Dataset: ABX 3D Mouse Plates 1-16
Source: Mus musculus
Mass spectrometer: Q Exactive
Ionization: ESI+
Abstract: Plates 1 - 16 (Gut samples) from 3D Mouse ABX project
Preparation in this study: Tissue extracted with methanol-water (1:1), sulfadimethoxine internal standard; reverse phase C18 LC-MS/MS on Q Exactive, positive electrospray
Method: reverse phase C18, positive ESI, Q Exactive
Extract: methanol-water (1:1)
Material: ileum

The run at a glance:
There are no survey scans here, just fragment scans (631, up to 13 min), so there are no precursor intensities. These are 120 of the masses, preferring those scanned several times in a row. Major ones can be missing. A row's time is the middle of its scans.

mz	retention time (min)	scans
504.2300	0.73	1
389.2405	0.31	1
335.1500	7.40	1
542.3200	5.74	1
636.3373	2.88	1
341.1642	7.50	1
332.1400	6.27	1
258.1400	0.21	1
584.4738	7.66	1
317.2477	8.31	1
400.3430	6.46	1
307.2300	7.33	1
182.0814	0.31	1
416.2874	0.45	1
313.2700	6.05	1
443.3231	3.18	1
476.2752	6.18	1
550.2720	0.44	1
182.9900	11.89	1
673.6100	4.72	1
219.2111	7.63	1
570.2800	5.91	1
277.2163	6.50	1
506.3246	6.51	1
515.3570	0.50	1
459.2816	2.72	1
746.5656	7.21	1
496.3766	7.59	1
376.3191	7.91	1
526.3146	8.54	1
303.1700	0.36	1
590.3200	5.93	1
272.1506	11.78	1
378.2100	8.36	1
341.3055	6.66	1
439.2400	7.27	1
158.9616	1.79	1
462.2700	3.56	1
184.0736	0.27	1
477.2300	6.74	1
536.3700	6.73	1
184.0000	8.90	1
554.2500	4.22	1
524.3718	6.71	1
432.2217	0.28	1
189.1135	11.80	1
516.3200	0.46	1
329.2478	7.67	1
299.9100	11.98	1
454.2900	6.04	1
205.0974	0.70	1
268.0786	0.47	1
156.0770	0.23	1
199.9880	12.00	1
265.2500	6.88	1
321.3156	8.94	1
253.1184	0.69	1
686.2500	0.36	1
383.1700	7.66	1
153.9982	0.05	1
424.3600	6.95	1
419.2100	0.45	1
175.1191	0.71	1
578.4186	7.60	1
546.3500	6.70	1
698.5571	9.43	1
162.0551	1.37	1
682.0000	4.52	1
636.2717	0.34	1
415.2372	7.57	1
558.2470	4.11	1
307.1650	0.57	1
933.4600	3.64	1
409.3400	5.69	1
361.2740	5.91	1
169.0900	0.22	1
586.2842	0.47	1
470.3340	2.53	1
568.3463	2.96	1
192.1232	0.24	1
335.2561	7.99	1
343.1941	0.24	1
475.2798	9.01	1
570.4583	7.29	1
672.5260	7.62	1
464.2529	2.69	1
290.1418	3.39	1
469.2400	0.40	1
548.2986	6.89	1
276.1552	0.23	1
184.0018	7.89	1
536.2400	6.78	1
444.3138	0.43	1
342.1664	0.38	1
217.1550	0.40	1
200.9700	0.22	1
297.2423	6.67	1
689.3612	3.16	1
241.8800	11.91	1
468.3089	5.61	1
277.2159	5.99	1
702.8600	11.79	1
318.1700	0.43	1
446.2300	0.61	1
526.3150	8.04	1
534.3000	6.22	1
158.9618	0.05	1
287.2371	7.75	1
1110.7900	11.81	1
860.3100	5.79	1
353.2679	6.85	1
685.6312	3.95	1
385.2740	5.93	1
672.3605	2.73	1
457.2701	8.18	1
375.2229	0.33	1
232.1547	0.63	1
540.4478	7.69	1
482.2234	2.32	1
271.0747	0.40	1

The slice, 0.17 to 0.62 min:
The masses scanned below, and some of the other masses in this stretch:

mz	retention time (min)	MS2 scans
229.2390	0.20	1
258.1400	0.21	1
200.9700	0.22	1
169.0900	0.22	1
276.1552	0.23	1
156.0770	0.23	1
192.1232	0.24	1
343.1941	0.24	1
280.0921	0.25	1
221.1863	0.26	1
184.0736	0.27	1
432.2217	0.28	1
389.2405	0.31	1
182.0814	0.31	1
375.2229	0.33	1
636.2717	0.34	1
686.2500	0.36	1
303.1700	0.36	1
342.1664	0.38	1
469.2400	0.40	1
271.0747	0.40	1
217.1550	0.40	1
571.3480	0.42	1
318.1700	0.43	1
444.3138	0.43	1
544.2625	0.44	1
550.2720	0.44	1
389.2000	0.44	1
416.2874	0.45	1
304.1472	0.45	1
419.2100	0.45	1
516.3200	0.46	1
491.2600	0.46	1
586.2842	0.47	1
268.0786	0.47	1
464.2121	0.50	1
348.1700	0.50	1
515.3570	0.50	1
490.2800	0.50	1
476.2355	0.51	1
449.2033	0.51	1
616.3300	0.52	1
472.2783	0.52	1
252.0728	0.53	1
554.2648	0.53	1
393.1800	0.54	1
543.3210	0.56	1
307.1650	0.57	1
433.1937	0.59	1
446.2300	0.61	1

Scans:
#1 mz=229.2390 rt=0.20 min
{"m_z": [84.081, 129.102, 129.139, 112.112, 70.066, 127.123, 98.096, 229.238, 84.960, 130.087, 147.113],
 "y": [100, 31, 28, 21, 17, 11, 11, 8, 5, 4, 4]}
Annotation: Ion formula C12H29N4+; adduct and structure open. Confidence 0.99. Likely class: Organonitrogen compounds.
Structure candidates for C12H28N4 [M+H]+, most likely first:
48% CC=NCCCNCCCCNCCCN
52% something else
Assigned peaks:
229.238 C12H29N4+ (precursor)
129.139 C7H17N2+
127.123 C7H15N2+
112.112 C7H14N+
98.096 C6H12N+
84.081 C5H10N+
70.066 C4H8N+

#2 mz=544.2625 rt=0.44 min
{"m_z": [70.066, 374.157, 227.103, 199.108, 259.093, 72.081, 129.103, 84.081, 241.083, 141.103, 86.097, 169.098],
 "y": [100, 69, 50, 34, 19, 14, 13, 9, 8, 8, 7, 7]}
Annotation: Tentatively CC(NC(=O)C(N)C(C)C)C(=O)N1CCCC1C(=O)NC(CCC(=O)O)C(=O)NC(CCC(=O)O)C(=O)O or a related isomer (C23H37N5O10, [M+H]+). Confidence 0.61.
Assigned peaks:
374.157 C15H24N3O8+
259.093 C10H15N2O6+
241.083 C10H13N2O5+
227.103 C10H15N2O4+
199.108 C9H15N2O3+
169.098 C8H13N2O2+
141.103 C7H13N2O+
129.103 C6H13N2O+
86.097 C5H12N+
84.081 C5H10N+
72.081 C4H10N+
70.066 C4H8N+

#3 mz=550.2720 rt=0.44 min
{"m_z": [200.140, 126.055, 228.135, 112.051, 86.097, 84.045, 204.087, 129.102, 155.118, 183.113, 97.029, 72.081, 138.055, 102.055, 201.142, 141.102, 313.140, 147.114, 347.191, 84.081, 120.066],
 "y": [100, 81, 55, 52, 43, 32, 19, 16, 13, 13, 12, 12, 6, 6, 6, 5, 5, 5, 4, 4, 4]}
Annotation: C22H40N5O11+; most likely C22H39N5O11 as [M+H]+. No structure assigned. Confidence 0.96.
Structure candidates for C22H39N5O11 [M+H]+, most likely first:
8% CCC(C)C(NC(=O)C(N)CC(=O)NC1OC(CO)C(O)C(O)C1NC(C)=O)C(=O)NC(C(=O)O)C(C)O (in silico)
3% CCC(C)C(NC(=O)C(N)CC(N)=O)C(=O)NC(C(=O)O)C(C)OC1OC(CO)C(O)C(O)C1NC(C)=O (in silico)
89% something else
Assigned peaks:
313.140 C14H21N2O6+
228.135 C10H18N3O3+
204.087 C8H14NO5+
200.140 C9H18N3O2+
183.113 C9H15N2O2+
155.118 C8H15N2O+
147.114 C6H15N2O2+
141.102 C7H13N2O+
138.055 C7H8NO2+
129.102 C6H13N2O+
126.055 C6H8NO2+
120.066 C4H10NO3+
112.051 C4H6N3O+
102.055 C4H8NO2+
97.029 C5H5O2+
86.097 C5H12N+
84.081 C5H10N+
84.045 C4H6NO+
72.081 C4H10N+

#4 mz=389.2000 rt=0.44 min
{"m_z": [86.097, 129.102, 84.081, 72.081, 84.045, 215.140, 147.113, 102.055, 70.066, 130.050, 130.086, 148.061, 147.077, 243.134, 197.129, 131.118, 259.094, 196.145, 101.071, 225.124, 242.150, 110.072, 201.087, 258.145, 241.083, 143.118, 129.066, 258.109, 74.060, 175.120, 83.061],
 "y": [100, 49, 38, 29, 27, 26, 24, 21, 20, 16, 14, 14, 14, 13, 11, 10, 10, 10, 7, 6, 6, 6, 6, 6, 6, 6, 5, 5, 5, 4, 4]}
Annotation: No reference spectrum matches. Formula: undetermined. Low-mass fragments fit 148.061 C5H10NO4+, 147.113 C6H15N2O2+, 147.077 C5H11N2O3+, 143.118 C7H15N2O+, 131.118 C6H15N2O+, 130.086 C6H12NO2+, 130.050 C5H8NO3+, 129.102 C6H13N2O+, 129.066 C5H9N2O2+, 110.072 C5H8N3+, 102.055 C4H8NO2+, 101.071 C4H9N2O+, 86.097 C5H12N+, 84.081 C5H10N+, 84.045 C4H6NO+, 72.081 C4H10N+, 70.066 C4H8N+.

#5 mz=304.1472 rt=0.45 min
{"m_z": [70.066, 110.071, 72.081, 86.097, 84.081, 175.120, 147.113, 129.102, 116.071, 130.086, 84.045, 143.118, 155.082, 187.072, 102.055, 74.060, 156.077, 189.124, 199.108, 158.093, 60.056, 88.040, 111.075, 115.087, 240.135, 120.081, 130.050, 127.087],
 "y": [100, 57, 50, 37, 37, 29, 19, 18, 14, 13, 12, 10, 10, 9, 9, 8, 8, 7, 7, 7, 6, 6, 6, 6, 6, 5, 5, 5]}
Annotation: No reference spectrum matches. Formula: undetermined. Low-mass fragments fit 147.113 C6H15N2O2+, 130.086 C6H12NO2+, 129.102 C6H13N2O+, 127.087 C6H11N2O+, 120.081 C8H10N+, 116.071 C5H10NO2+, 115.087 C5H11N2O+, 110.071 C5H8N3+, 102.055 C4H8NO2+, 88.040 C3H6NO2+, 86.097 C5H12N+, 84.081 C5H10N+, 84.045 C4H6NO+, 74.060 C3H8NO+, 72.081 C4H10N+, 70.066 C4H8N+.

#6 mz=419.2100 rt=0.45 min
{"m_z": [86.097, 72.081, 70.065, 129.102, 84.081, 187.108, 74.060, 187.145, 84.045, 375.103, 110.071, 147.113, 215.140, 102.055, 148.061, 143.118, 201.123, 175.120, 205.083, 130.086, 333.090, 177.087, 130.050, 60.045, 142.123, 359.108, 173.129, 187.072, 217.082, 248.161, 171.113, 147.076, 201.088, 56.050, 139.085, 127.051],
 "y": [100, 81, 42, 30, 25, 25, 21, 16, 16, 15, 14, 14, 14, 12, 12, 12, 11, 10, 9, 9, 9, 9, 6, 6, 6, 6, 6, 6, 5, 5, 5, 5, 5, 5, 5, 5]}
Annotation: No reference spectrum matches. Formula: undetermined. Low-mass fragments fit 173.129 C8H17N2O2+, 171.113 C8H15N2O2+, 148.061 C5H10NO4+, 147.113 C6H15N2O2+, 143.118 C7H15N2O+, 142.123 C8H16NO+, 130.086 C6H12NO2+, 130.050 C5H8NO3+, 129.102 C6H13N2O+, 110.071 C5H8N3+, 102.055 C4H8NO2+, 86.097 C5H12N+, 84.081 C5H10N+, 84.045 C4H6NO+, 74.060 C3H8NO+, 72.081 C4H10N+, 70.065 C4H8N+, 60.045 C2H6NO+.

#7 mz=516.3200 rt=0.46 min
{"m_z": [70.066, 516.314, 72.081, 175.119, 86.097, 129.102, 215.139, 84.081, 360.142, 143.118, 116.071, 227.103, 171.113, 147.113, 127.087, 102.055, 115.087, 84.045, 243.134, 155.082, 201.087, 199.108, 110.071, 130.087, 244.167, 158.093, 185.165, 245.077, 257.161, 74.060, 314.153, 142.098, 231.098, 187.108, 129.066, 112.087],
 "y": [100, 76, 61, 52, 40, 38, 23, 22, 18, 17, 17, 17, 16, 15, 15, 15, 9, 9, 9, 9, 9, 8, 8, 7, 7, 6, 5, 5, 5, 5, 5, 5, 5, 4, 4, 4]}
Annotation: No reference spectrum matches. Formula: undetermined. Low-mass fragments fit 171.113 C8H15N2O2+, 158.093 C6H12N3O2+, 155.082 C7H11N2O2+, 147.113 C6H15N2O2+, 143.118 C7H15N2O+, 130.087 C6H12NO2+, 129.102 C6H13N2O+, 127.087 C6H11N2O+, 116.071 C5H10NO2+, 115.087 C5H11N2O+, 110.071 C5H8N3+, 102.055 C4H8NO2+, 86.097 C5H12N+, 84.081 C5H10N+, 84.045 C4H6NO+, 72.081 C4H10N+, 70.066 C4H8N+.

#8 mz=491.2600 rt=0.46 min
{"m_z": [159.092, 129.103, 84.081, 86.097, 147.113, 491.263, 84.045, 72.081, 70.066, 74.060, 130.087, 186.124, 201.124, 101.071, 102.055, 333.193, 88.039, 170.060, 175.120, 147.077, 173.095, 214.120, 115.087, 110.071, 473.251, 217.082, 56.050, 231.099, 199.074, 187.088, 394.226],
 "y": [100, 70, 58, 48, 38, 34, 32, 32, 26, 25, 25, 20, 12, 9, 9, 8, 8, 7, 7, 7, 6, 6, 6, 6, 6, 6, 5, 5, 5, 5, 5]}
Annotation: Best ion formula, uncertain: C23H35N6O6+. This ion alone may not settle the call. Confidence 0.67.
Assigned peaks:
491.263 C23H35N6O6+ (precursor)
473.251 C23H33N6O5+
394.226 C22H28N5O2+
333.193 C17H25N4O3+
217.082 C8H13N2O5+
201.124 C9H17N2O3+
187.088 C11H11N2O+
186.124 C8H16N3O2+
175.120 C6H15N4O2+
170.060 C11H8NO+
159.092 C10H11N2+
147.113 C6H15N2O2+
147.077 C5H11N2O3+
130.087 C6H12NO2+
129.103 C6H13N2O+
115.087 C5H11N2O+
110.071 C5H8N3+
102.055 C4H8NO2+
101.071 C4H9N2O+
88.039 C3H6NO2+
86.097 C5H12N+
84.081 C5H10N+
84.045 C4H6NO+
74.060 C3H8NO+
72.081 C4H10N+
70.066 C4H8N+
56.050 C3H6N+

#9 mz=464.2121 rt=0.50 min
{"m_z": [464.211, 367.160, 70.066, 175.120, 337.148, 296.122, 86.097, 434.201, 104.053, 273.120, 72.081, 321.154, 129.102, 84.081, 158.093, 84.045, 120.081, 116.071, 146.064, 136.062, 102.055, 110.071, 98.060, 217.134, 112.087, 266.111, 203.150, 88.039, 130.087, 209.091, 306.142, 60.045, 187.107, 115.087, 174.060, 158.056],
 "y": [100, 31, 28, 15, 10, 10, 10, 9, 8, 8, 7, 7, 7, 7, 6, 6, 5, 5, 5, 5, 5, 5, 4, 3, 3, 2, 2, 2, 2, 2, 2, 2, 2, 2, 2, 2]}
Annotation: C19H31N5NaO7+; most likely C19H31N5O7 as [M+Na]+. No structure assigned. Confidence 0.75.
Structure candidates for C19H31N5O7 [M+Na]+, most likely first:
8% CC(NC(=O)C1CCCN1C(=O)C(C)NC(=O)C(N)CO)C(=O)N1CCCC1C(=O)O (in silico)
5% CC(N)C(=O)NC(CO)C(=O)N1CCCC1C(=O)NC(C)C(=O)N1CCCC1C(=O)O (in silico)
87% something else
Assigned peaks:
464.211 C19H31N5NaO7+ (precursor)
434.201 C18H29N5NaO6+
367.160 C14H24N4NaO6+
337.148 C13H22N4NaO5+
321.154 C13H22N4NaO4+
306.142 C10H20N5O6+
273.120 C10H17N4O5+
266.111 C7H16N5O6+
217.134 C13H17N2O+
209.091 C8H14N2NaO3+
175.120 C6H15N4O2+
158.093 C6H12N3O2+
158.056 C5H8N3O3+
136.062 C5H6N5+
130.087 C6H12NO2+
129.102 C6H13N2O+
120.081 C8H10N+
116.071 C5H10NO2+
115.087 C5H11N2O+
112.087 C5H10N3+
110.071 C5H8N3+
102.055 C4H8NO2+
98.060 C5H8NO+
88.039 C3H6NO2+
86.097 C5H12N+
84.081 C5H10N+
84.045 C4H6NO+
72.081 C4H10N+
70.066 C4H8N+
60.045 C2H6NO+

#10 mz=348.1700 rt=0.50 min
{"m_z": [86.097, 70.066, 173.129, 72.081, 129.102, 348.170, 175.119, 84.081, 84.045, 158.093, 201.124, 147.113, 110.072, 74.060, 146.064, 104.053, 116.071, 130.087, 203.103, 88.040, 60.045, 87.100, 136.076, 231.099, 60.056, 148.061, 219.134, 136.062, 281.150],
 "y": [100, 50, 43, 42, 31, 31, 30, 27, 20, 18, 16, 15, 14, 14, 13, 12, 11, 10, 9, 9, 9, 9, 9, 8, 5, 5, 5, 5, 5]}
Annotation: Best ion formula, uncertain: C13H26N5O4S+. Confidence 0.68.
Assigned peaks:
348.170 C13H26N5O4S+ (precursor)
219.134 C9H19N2O4+
203.103 C8H15N2O4+
201.124 C9H17N2O3+
175.119 C6H15N4O2+
173.129 C8H17N2O2+
158.093 C6H12N3O2+
148.061 C5H10NO4+
147.113 C6H15N2O2+
146.064 C6H12NOS+
136.076 C8H10NO+
130.087 C6H12NO2+
129.102 C6H13N2O+
116.071 C5H10NO2+
110.072 C5H8N3+
104.053 C4H10NS+
88.040 C3H6NO2+
86.097 C5H12N+
84.081 C5H10N+
84.045 C4H6NO+
74.060 C3H8NO+
72.081 C4H10N+
70.066 C4H8N+
60.045 C2H6NO+

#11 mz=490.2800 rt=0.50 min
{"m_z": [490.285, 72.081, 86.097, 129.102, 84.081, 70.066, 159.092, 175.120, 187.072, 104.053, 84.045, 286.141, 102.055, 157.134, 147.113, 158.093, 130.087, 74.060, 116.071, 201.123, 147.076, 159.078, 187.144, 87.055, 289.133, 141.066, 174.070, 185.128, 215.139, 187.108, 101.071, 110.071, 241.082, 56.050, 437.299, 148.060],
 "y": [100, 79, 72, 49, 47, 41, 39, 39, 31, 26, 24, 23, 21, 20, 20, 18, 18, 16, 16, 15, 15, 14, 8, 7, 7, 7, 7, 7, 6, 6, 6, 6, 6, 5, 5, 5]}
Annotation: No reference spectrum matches. Formula: undetermined. Low-mass fragments fit 159.092 C10H11N2+, 157.134 C8H17N2O+, 147.113 C6H15N2O2+, 147.076 C5H11N2O3+, 141.066 C6H9N2O2+, 130.087 C6H12NO2+, 129.102 C6H13N2O+, 116.071 C5H10NO2+, 110.071 C5H8N3+, 102.055 C4H8NO2+, 101.071 C4H9N2O+, 87.055 C3H7N2O+, 86.097 C5H12N+, 84.081 C5H10N+, 84.045 C4H6NO+, 74.060 C3H8NO+, 72.081 C4H10N+, 70.066 C4H8N+, 56.050 C3H6N+.

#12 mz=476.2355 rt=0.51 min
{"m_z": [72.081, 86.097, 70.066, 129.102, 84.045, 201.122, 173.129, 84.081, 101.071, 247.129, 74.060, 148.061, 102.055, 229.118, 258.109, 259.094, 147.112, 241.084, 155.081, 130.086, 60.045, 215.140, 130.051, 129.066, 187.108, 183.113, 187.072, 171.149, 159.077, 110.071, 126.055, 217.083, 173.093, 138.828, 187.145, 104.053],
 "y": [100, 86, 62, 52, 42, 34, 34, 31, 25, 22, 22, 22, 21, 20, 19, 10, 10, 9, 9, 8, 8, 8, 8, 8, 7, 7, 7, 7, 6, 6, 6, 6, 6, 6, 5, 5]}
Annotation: Best ion formula, uncertain: C19H34N5O9+. This ion alone may not settle the call. Confidence 0.75.
Assigned peaks:
259.094 C10H15N2O6+
258.109 C10H16N3O5+
247.129 C10H19N2O5+
229.118 C10H17N2O4+
217.083 C8H13N2O5+
215.140 C10H19N2O3+
187.145 C9H19N2O2+
187.108 C8H15N2O3+
187.072 C7H11N2O4+
183.113 C9H15N2O2+
173.129 C8H17N2O2+
173.093 C7H13N2O3+
171.149 C9H19N2O+
159.077 C6H11N2O3+
155.081 C7H11N2O2+
148.061 C5H10NO4+
147.112 C6H15N2O2+
130.086 C6H12NO2+
130.051 C5H8NO3+
129.102 C6H13N2O+
129.066 C5H9N2O2+
126.055 C6H8NO2+
110.071 C5H8N3+
102.055 C4H8NO2+
101.071 C4H9N2O+
86.097 C5H12N+
84.081 C5H10N+
84.045 C4H6NO+
74.060 C3H8NO+
72.081 C4H10N+
70.066 C4H8N+
60.045 C2H6NO+

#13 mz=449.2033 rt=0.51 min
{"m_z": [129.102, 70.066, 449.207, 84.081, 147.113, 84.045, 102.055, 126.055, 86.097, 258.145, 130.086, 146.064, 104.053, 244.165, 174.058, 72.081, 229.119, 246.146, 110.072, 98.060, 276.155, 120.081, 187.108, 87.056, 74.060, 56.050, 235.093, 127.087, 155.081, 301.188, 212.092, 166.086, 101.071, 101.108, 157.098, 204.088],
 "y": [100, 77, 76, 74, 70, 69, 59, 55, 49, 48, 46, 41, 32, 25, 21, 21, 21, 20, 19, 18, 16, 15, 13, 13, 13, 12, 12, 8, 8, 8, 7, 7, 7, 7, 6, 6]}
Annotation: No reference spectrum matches. Tentative formulas, best first: C21H29N4O7+ 0.21. Low-mass fragments fit 157.098 C7H13N2O2+, 147.113 C6H15N2O2+, 130.086 C6H12NO2+, 129.102 C6H13N2O+, 127.087 C6H11N2O+, 126.055 C6H8NO2+, 120.081 C8H10N+, 110.072 C5H8N3+, 102.055 C4H8NO2+, 101.108 C5H13N2+, 101.071 C4H9N2O+, 98.060 C5H8NO+, 87.056 C3H7N2O+, 86.097 C5H12N+, 84.081 C5H10N+, 84.045 C4H6NO+, 74.060 C3H8NO+, 72.081 C4H10N+, 70.066 C4H8N+, 56.050 C3H6N+.

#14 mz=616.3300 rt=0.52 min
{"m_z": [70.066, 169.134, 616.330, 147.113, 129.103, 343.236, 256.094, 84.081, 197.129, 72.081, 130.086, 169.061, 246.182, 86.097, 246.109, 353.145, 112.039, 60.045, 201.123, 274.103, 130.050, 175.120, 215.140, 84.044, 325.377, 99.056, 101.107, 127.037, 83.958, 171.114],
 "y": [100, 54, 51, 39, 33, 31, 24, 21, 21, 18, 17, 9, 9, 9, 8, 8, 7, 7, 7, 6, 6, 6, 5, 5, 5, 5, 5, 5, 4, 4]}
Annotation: C26H46N7O10+; most likely C26H45N7O10 as [M+H]+. No structure assigned. Confidence 0.90.
Structure candidates for C26H45N7O10 [M+H]+, most likely first:
20% CC(=O)NC(CO)C(=O)NCC(=O)NC(CO)C(=O)N1CCCC1C(=O)NC(C(=O)NC(CCCCN)C(=O)O)C(C)C (in silico)
80% something else
Assigned peaks:
616.330 C26H46N7O10+ (precursor)
274.103 C10H16N3O6+
246.182 C11H24N3O3+
246.109 C9H16N3O5+
215.140 C10H19N2O3+
197.129 C10H17N2O2+
175.120 C6H15N4O2+
169.134 C9H17N2O+
169.061 C7H9N2O3+
147.113 C6H15N2O2+
130.086 C6H12NO2+
130.050 C5H8NO3+
129.103 C6H13N2O+
112.039 C5H6NO2+
101.107 C5H13N2+
99.056 C4H7N2O+
86.097 C5H12N+
84.081 C5H10N+
84.044 C4H6NO+
72.081 C4H10N+
70.066 C4H8N+
60.045 C2H6NO+

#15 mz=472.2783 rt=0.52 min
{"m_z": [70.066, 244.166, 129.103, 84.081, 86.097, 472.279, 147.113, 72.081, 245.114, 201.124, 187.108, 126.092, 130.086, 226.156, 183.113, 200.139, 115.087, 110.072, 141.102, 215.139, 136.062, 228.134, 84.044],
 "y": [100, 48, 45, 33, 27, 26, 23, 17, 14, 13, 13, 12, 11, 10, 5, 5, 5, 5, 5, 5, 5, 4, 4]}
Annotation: C21H38N5O7+; most likely C21H37N5O7 as [M+H]+. No structure assigned. A better scan would help confirm this. Confidence 0.88.
Assigned peaks:
472.279 C21H38N5O7+ (precursor)
245.114 C10H17N2O5+
244.166 C11H22N3O3+
228.134 C10H18N3O3+
226.156 C11H20N3O2+
215.139 C10H19N2O3+
201.124 C9H17N2O3+
200.139 C9H18N3O2+
187.108 C8H15N2O3+
183.113 C9H15N2O2+
147.113 C6H15N2O2+
141.102 C7H13N2O+
136.062 C5H6N5+
130.086 C6H12NO2+
129.103 C6H13N2O+
126.092 C7H12NO+
115.087 C5H11N2O+
110.072 C5H8N3+
86.097 C5H12N+
84.081 C5H10N+
84.044 C4H6NO+
72.081 C4H10N+
70.066 C4H8N+

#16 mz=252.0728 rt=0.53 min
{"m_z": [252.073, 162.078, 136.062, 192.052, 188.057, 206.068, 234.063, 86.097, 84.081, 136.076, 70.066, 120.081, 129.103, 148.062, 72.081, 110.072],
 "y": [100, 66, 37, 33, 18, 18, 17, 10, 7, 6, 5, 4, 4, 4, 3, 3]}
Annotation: [M+H]+ of C9H9N5O4; best candidate, uncertain: 2-(9H-purin-6-ylamino)butanedioic acid, O=C(O)CC(Nc1ncnc2[nH]cnc12)C(=O)O. Confidence 0.69.
Structure candidates for C9H9N5O4 [M+H]+, most likely first:
69% 2-(9H-purin-6-ylamino)butanedioic acid, O=C(O)CC(Nc1ncnc2[nH]cnc12)C(=O)O
31% something else
Assigned peaks:
252.073 C9H10N5O4+ (precursor)
234.063 C9H8N5O3+
206.068 C8H8N5O2+
192.052 C7H6N5O2+
188.057 C8H6N5O+
162.078 C7H8N5+
148.062 C6H6N5+
136.062 C5H6N5+
110.072 C5H8N3+

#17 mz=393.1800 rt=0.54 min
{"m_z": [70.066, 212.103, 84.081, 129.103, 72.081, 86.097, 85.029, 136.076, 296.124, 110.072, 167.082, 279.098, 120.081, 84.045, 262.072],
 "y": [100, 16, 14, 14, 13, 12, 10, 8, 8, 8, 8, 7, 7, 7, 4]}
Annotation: Best ion formula, uncertain: C15H29N4O6S+. This spectrum alone may not be enough to confirm it. Confidence 0.53.
Assigned peaks:
296.124 C13H18N3O5+
212.103 C9H14N3O3+
167.082 C8H11N2O2+
136.076 C8H10NO+
129.103 C6H13N2O+
120.081 C8H10N+
110.072 C5H8N3+
86.097 C5H12N+
85.029 C4H5O2+
84.081 C5H10N+
84.045 C4H6NO+
72.081 C4H10N+
70.066 C4H8N+

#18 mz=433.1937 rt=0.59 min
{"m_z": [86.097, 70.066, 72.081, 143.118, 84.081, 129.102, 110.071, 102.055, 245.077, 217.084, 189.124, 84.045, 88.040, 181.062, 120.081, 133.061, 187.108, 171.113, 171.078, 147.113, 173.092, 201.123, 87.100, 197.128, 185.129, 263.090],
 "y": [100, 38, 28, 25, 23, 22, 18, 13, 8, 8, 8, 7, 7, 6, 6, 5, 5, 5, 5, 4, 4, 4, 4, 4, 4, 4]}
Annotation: C17H29N4O9+; most likely C17H28N4O9 as [M+H]+. No structure assigned. Confidence 0.96.
Assigned peaks:
245.077 C9H13N2O6+
201.123 C9H17N2O3+
189.124 C8H17N2O3+
187.108 C8H15N2O3+
185.129 C9H17N2O2+
181.062 C8H9N2O3+
173.092 C7H13N2O3+
171.113 C8H15N2O2+
147.113 C6H15N2O2+
143.118 C7H15N2O+
133.061 C4H9N2O3+
129.102 C6H13N2O+
120.081 C8H10N+
110.071 C5H8N3+
102.055 C4H8NO2+
88.040 C3H6NO2+
86.097 C5H12N+
84.081 C5H10N+
84.045 C4H6NO+
72.081 C4H10N+
70.066 C4H8N+

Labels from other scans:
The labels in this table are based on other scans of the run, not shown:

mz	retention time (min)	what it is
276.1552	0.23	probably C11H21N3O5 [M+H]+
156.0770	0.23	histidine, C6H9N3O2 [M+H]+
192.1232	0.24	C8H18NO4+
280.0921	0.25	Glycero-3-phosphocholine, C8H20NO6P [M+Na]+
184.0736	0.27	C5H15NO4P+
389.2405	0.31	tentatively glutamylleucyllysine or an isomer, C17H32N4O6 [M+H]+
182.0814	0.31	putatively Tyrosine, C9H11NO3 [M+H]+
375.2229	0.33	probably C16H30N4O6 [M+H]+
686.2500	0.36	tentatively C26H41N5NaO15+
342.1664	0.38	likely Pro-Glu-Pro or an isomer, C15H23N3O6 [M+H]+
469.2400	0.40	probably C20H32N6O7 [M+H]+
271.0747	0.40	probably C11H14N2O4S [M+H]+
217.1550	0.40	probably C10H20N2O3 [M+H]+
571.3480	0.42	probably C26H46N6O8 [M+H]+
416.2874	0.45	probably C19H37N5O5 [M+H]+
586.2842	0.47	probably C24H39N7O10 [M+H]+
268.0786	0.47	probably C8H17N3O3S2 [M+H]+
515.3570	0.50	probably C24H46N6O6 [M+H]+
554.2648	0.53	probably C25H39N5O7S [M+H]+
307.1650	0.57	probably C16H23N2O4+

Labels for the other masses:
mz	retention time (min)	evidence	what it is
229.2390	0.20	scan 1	C12H29N4+
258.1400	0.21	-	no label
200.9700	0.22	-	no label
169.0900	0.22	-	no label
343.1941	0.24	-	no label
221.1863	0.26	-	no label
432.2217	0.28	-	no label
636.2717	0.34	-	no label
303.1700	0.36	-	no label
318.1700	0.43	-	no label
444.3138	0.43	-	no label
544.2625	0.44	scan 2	tentatively CC(NC(=O)C(N)C(C)C)C(=O)N1CCCC1C(=O)NC(CCC(=O)O)C(=O)NC(CCC(=O)O)C(=O)O or an isomer, C23H37N5O10 [M+H]+
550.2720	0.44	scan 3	probably C22H39N5O11 [M+H]+
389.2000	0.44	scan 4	no label
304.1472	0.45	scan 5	no label
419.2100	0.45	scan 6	no label
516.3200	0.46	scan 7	no label
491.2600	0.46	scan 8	tentatively C23H35N6O6+
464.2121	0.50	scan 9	probably C19H31N5O7 [M+Na]+
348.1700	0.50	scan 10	tentatively C13H26N5O4S+
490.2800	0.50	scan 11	no label
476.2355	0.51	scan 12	tentatively C19H34N5O9+
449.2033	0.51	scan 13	no label
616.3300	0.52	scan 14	probably C26H45N7O10 [M+H]+
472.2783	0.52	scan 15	probably C21H37N5O7 [M+H]+
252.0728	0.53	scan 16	tentatively 2-(9H-purin-6-ylamino)butanedioic acid, C9H9N5O4 [M+H]+
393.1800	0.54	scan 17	tentatively C15H29N4O6S+
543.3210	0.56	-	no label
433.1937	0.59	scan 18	probably C17H28N4O9 [M+H]+
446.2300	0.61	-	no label